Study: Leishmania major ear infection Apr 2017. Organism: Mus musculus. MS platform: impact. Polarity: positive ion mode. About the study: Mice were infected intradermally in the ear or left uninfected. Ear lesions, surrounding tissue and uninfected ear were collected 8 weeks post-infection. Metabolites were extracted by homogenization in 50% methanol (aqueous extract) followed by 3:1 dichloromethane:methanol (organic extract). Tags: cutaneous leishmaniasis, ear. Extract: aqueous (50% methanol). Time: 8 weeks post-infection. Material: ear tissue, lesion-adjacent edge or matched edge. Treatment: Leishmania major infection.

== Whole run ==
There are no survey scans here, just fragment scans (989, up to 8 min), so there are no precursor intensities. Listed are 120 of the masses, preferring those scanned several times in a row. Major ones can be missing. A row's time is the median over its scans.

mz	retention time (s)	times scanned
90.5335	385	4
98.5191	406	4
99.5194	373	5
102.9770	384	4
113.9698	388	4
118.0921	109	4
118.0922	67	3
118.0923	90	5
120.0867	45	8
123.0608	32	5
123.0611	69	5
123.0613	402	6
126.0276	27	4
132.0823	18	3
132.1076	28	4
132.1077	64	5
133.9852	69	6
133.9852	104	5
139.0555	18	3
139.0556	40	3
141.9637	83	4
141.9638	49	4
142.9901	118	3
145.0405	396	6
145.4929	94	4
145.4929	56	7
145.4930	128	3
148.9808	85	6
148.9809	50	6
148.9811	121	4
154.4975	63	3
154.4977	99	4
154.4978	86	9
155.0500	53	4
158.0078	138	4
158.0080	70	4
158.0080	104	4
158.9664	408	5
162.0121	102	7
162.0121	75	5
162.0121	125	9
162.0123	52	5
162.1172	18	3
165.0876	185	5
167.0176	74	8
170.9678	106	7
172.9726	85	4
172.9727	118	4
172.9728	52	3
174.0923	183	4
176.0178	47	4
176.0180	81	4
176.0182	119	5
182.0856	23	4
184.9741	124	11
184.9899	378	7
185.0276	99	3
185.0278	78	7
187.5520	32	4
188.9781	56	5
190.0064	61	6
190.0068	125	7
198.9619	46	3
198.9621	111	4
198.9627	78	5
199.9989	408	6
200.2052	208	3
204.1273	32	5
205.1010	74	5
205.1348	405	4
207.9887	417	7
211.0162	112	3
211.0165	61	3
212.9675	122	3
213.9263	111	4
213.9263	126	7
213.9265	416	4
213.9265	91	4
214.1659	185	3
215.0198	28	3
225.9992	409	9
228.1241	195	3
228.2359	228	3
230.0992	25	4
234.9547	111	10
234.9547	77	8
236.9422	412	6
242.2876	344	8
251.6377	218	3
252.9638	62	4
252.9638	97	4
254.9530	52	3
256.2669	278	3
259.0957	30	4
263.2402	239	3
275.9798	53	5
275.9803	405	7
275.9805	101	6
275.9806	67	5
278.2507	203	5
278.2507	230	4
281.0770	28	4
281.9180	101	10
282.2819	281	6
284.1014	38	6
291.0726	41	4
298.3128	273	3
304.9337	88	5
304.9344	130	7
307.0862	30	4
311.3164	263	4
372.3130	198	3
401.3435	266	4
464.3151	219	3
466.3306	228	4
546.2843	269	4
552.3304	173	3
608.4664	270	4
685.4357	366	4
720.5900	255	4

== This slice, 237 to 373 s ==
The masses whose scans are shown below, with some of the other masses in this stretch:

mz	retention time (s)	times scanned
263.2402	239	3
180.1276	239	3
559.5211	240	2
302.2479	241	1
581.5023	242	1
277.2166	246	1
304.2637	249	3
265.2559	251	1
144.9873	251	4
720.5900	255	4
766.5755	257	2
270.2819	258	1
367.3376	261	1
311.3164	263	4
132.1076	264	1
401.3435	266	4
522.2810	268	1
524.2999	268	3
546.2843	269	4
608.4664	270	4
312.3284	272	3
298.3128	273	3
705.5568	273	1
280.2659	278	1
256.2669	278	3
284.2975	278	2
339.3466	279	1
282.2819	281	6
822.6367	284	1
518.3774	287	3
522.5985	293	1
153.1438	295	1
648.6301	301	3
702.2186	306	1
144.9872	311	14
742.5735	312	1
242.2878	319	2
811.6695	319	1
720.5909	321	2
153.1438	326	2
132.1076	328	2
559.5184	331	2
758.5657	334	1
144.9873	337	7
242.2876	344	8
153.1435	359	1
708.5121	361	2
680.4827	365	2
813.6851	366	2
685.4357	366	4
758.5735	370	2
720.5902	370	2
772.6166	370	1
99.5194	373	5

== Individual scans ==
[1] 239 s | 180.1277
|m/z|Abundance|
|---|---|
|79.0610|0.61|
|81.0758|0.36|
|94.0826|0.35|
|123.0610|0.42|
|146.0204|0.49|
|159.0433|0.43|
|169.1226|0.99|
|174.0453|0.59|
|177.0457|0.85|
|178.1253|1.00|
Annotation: No confident match or formula.

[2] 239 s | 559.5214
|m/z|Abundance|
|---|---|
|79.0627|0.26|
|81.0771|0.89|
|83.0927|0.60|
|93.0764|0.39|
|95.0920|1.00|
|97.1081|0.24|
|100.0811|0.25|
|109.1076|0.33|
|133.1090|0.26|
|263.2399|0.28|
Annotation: Ion formula probably C36H67N2O2+. Another ion of the same compound would help confirm this. Much of the strong signal is not assigned to this ion.

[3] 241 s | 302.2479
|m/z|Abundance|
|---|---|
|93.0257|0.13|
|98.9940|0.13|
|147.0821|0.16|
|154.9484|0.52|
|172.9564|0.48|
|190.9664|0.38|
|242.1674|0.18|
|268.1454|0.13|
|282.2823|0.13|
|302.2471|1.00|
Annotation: Ion formula probably C20H32NO+. Much of the strong signal is not assigned to this ion.

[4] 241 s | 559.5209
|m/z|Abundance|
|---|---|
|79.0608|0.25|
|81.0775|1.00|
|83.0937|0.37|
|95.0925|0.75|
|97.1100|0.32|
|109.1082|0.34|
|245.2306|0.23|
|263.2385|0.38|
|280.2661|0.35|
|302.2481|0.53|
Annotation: Composition C36H67N2O2+; not identified further. Another ion of the same compound would help confirm this. Much of the strong signal is not assigned to this ion.

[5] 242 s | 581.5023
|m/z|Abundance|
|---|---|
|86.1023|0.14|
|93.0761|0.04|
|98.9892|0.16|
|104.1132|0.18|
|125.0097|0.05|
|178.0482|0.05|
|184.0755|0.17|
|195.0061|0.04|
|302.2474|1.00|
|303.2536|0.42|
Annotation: Composition C36H66N2NaO2+; not identified further. (p = 0.98)

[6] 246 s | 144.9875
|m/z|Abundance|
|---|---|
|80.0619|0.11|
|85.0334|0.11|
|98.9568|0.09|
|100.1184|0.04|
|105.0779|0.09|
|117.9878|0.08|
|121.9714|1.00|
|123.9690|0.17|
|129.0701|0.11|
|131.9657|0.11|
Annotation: Reads as inorganic or metal-containing ion. (p = 0.80)

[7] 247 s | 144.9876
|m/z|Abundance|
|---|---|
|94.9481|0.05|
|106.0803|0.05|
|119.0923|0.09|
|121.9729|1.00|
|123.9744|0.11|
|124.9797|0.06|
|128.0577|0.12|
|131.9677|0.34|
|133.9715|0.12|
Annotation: Reads as inorganic or metal-containing ion. A better scan would help confirm this. (p = 0.77)

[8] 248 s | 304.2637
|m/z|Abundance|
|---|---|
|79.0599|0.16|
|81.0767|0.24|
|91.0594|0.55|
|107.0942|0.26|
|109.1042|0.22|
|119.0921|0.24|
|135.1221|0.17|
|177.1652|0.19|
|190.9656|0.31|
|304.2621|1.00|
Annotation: Ion formula probably C20H34NO+. A better scan would help confirm this. Much of the strong signal is not assigned to this ion.

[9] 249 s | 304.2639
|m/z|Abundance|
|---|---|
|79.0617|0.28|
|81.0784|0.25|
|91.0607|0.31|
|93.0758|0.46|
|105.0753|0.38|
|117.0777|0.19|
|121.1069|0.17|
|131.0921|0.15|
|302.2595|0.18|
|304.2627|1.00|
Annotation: Ion formula probably C20H34NO+. Much of the strong signal is not assigned to this ion.

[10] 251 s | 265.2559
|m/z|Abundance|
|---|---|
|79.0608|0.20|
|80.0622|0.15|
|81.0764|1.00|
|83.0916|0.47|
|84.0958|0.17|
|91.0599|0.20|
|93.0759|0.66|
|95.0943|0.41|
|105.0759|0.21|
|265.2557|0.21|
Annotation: Unassigned.

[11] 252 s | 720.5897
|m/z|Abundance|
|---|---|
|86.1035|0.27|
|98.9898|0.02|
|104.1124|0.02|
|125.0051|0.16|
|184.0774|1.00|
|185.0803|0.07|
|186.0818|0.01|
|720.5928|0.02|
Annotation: Probably PC O-32:0, C40H82NO7P, as [M+H]+. (p = 0.90).
Assigned peaks:
720.5928 C40H83NO7P+ (precursor)
184.0774 C12H10NO+

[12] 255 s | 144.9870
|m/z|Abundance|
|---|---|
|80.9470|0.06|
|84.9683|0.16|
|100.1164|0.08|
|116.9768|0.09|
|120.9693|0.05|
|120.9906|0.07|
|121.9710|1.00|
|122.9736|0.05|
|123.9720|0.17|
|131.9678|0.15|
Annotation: Reads as inorganic or metal-containing ion. (p = 0.80)

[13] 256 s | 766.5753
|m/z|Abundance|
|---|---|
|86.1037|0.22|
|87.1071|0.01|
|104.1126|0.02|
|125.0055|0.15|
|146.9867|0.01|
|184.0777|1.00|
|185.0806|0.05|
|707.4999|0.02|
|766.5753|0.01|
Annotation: Composition C44H81NO7P+; not identified further. (p = 1.00). Class: Glycerophospholipids.
Assigned peaks:
766.5753 C44H81NO7P+ (precursor)
184.0777 C12H10NO+

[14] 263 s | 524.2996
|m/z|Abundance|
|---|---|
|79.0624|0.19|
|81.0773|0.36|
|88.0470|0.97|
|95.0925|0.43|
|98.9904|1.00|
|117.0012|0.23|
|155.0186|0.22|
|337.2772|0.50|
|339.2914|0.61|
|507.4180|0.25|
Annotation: Composition C24H47NO9P+; not identified further. Much of the strong signal is not assigned to this ion.

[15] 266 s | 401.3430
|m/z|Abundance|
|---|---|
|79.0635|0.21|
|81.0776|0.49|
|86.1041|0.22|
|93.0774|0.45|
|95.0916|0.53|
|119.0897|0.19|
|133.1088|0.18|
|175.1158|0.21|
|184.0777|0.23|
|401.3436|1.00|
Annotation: Ion formula probably C27H45O2+. A better scan would help confirm this. Much of the strong signal is not assigned to this ion.

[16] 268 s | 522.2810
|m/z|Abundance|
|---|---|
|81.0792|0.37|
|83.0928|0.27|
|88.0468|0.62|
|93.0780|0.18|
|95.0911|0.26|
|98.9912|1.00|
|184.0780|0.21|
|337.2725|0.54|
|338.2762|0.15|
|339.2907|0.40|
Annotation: Ion formula probably C24H45NO9P+.

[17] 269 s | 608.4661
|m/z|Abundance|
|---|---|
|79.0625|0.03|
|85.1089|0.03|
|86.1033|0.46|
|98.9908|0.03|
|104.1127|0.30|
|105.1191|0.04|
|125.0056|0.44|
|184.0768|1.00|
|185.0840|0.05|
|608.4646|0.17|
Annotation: Probably PC O-24:0, C32H66NO7P, as [M+H]+. Much of the strong signal is not assigned to this ion.

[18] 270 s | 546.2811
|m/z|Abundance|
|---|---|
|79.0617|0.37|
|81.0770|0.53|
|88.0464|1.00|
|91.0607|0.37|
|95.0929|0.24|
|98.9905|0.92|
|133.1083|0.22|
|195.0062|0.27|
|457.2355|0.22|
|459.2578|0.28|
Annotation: Ion formula probably C26H45NO9P+. A better scan would help confirm this.

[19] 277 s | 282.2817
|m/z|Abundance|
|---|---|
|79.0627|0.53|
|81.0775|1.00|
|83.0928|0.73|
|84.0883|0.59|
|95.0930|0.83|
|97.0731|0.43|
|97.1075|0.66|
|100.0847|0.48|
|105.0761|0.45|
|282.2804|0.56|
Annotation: Ion formula probably C18H36NO+. A better scan would help confirm this. Much of the strong signal is not assigned to this ion.

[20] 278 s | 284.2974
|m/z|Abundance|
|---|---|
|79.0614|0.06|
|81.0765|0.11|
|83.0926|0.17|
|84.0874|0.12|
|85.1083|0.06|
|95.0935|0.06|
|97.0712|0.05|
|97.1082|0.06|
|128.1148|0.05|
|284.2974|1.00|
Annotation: Not annotated.

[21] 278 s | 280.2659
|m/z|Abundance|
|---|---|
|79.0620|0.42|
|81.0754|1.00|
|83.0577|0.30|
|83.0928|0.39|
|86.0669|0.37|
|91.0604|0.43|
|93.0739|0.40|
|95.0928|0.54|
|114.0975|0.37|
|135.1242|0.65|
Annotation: Not annotated.

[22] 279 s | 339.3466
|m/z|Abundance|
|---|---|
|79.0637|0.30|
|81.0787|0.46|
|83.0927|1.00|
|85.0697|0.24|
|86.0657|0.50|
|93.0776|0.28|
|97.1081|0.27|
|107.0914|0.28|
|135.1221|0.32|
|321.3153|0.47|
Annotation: No confident match or formula.

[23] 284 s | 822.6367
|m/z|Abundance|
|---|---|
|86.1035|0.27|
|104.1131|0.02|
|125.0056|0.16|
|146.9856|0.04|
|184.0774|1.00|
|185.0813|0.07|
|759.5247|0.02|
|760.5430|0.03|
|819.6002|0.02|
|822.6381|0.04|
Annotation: Likely formula C48H88NO7P ([M+H]+, ion C48H89NO7P+). (p = 1.00). Class: Glycerophospholipids.
Assigned peaks:
822.6381 C48H89NO7P+ (precursor)
184.0774 C12H10NO+

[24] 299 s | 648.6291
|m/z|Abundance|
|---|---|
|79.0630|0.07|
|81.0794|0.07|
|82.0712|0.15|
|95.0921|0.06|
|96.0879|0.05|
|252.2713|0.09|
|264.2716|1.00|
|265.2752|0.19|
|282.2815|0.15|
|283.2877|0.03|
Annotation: ceramide; Cer 18:1;O2/24:1; C42H81NO3; [M+H]+.
Assigned peaks:
282.2815 C18H36NO+
264.2716 C18H34N+
252.2713 C17H34N+

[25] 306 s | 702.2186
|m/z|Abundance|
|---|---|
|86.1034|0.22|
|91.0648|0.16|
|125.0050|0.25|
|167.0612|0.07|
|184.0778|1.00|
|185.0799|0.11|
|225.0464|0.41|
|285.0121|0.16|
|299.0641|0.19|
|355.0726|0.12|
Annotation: Reads as siloxane background ion. A better scan would help confirm this. (p = 0.83)

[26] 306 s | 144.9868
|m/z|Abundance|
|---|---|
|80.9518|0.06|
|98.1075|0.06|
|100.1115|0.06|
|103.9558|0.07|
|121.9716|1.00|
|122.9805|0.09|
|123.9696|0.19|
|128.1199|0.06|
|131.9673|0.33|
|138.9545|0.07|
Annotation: Reads as inorganic or metal-containing ion. (p = 0.80)

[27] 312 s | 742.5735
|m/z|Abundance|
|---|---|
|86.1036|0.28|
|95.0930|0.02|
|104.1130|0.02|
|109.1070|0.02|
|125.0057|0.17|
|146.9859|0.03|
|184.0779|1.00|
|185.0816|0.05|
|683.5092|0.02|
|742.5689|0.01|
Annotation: Likely formula C42H80NO7P ([M+H]+, ion C42H81NO7P+). (p = 0.81). Class: Glycerophospholipids.
Assigned peaks:
184.0779 C12H10NO+

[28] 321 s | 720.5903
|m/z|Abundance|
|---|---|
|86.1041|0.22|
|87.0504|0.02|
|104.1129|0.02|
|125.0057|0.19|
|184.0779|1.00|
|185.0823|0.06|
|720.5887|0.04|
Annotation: [M+H]+ of PC O-32:0, C40H82NO7P. (p = 0.90).
Assigned peaks:
720.5887 C40H83NO7P+ (precursor)
184.0779 C12H10NO+

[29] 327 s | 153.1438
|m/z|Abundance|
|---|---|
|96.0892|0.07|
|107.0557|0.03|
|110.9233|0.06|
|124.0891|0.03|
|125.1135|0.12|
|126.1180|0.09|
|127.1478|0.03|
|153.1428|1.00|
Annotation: Neutral losses: C2H4 to 125.1135.

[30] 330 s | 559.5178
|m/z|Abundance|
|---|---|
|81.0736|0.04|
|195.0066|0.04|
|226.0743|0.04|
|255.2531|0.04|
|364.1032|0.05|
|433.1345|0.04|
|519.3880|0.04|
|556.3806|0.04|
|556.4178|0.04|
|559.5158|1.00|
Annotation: Composition C34H68N2NaO2+; not identified further. Another ion of the same compound would help confirm this.

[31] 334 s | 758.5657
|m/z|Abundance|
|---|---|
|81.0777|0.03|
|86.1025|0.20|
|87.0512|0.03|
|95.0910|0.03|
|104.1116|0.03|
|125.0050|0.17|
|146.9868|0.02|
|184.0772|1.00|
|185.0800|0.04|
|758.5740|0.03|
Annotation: Probably PC 34:2, C42H80NO8P, as [M+H]+. (p = 0.87).
Assigned peaks:
758.5740 C42H81NO8P+ (precursor)
184.0772 C12H10NO+

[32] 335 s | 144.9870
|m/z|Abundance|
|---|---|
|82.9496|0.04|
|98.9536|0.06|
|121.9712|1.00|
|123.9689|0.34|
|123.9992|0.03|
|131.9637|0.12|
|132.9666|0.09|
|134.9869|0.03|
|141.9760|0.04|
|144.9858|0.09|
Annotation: Reads as inorganic or metal-containing ion. (p = 0.80)

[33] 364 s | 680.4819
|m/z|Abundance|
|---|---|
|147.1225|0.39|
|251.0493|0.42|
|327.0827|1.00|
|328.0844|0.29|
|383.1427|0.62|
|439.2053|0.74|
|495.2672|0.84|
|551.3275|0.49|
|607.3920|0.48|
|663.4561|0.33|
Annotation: Ion formula probably C42H67NO4P+. (p = 0.85). Class: Organic phosphoric acids and derivatives.
Assigned peaks:
663.4561 C42H64O4P+ (loss of NH3)
607.3920 C38H56O4P+ (loss of C4H11N)
551.3275 C34H48O4P+ (loss of C8H19N)
495.2672 C30H40O4P+ (loss of C12H27N)
439.2053 C26H32O4P+
383.1427 C22H24O4P+

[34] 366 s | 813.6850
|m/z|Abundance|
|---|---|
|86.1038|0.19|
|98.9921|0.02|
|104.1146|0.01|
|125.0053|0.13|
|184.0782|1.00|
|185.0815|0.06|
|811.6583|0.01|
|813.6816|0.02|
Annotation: Likely formula C47H93N2O6P ([M+H]+, ion C47H94N2O6P+). (p = 0.90). Class: Sphingolipids.
Assigned peaks:
813.6816 C47H94N2O6P+ (precursor)
184.0782 C12H10NO+

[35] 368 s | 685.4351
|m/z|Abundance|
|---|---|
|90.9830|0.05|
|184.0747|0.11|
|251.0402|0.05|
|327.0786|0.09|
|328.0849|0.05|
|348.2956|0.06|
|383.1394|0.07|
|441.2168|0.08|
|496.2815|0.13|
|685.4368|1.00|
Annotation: Not annotated.

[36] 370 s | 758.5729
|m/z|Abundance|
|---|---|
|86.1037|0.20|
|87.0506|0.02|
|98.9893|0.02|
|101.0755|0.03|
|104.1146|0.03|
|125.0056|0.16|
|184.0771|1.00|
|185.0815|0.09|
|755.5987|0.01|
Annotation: Likely formula C42H80NO8P ([M+H]+, ion C42H81NO8P+). (p = 0.89). Class: Glycerophospholipids. A better scan would help confirm this.
Assigned peaks:
184.0771 C12H10NO+

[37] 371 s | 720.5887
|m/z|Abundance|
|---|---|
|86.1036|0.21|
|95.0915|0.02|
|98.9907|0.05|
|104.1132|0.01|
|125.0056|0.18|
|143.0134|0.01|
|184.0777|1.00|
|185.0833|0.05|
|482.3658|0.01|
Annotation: Probably PC O-32:0, C40H82NO7P, as [M+H]+. (p = 0.89).
Assigned peaks:
184.0777 C12H10NO+

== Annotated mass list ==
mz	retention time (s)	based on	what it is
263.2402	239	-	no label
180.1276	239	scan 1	no label
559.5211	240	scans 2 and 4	tentatively C36H67N2O2+ (the spectrum may be mixed)
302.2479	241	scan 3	tentatively C20H32NO+ (the spectrum may be mixed)
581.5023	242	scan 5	C36H66N2NaO2+
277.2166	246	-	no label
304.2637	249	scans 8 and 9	tentatively C20H34NO+ (the spectrum may be mixed)
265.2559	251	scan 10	no label
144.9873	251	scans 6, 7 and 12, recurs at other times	probably an inorganic or metal-containing ion (perhaps background, or a peak's tail)
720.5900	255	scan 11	likely PC O-32:0, C40H82NO7P [M+H]+
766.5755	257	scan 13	C44H81NO7P+
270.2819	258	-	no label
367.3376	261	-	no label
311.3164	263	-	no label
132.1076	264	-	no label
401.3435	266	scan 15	tentatively C27H45O2+ (the spectrum may be mixed)
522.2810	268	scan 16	tentatively C24H45NO9P+
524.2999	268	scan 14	probably C24H47NO9P+ (the spectrum may be mixed)
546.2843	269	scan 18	tentatively C26H45NO9P+
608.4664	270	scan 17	likely PC O-24:0, C32H66NO7P [M+H]+ (the spectrum may be mixed)
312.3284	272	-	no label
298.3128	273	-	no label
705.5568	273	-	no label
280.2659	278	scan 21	no label
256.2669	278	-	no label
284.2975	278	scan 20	no label
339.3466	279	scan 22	no label
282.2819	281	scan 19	tentatively C18H36NO+ (the spectrum may be mixed)
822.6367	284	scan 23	probably C48H88NO7P [M+H]+
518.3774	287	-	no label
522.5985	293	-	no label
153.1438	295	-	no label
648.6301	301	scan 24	Cer 18:1;O2/24:1, C42H81NO3 [M+H]+
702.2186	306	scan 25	probably a siloxane background ion
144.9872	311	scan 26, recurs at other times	probably an inorganic or metal-containing ion (perhaps background, or a peak's tail)
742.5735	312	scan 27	probably C42H80NO7P [M+H]+
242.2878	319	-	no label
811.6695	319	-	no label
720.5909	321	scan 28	PC O-32:0, C40H82NO7P [M+H]+
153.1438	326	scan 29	no label
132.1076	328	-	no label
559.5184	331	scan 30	probably C34H68N2NaO2+
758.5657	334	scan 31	likely PC 34:2, C42H80NO8P [M+H]+
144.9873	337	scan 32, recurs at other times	probably an inorganic or metal-containing ion (perhaps background, or a peak's tail)
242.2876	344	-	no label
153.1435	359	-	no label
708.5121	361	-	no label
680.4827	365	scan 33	tentatively C42H67NO4P+
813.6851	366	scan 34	probably C47H93N2O6P [M+H]+
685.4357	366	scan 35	no label
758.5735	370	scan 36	probably C42H80NO8P [M+H]+
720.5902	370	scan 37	likely PC O-32:0, C40H82NO7P [M+H]+
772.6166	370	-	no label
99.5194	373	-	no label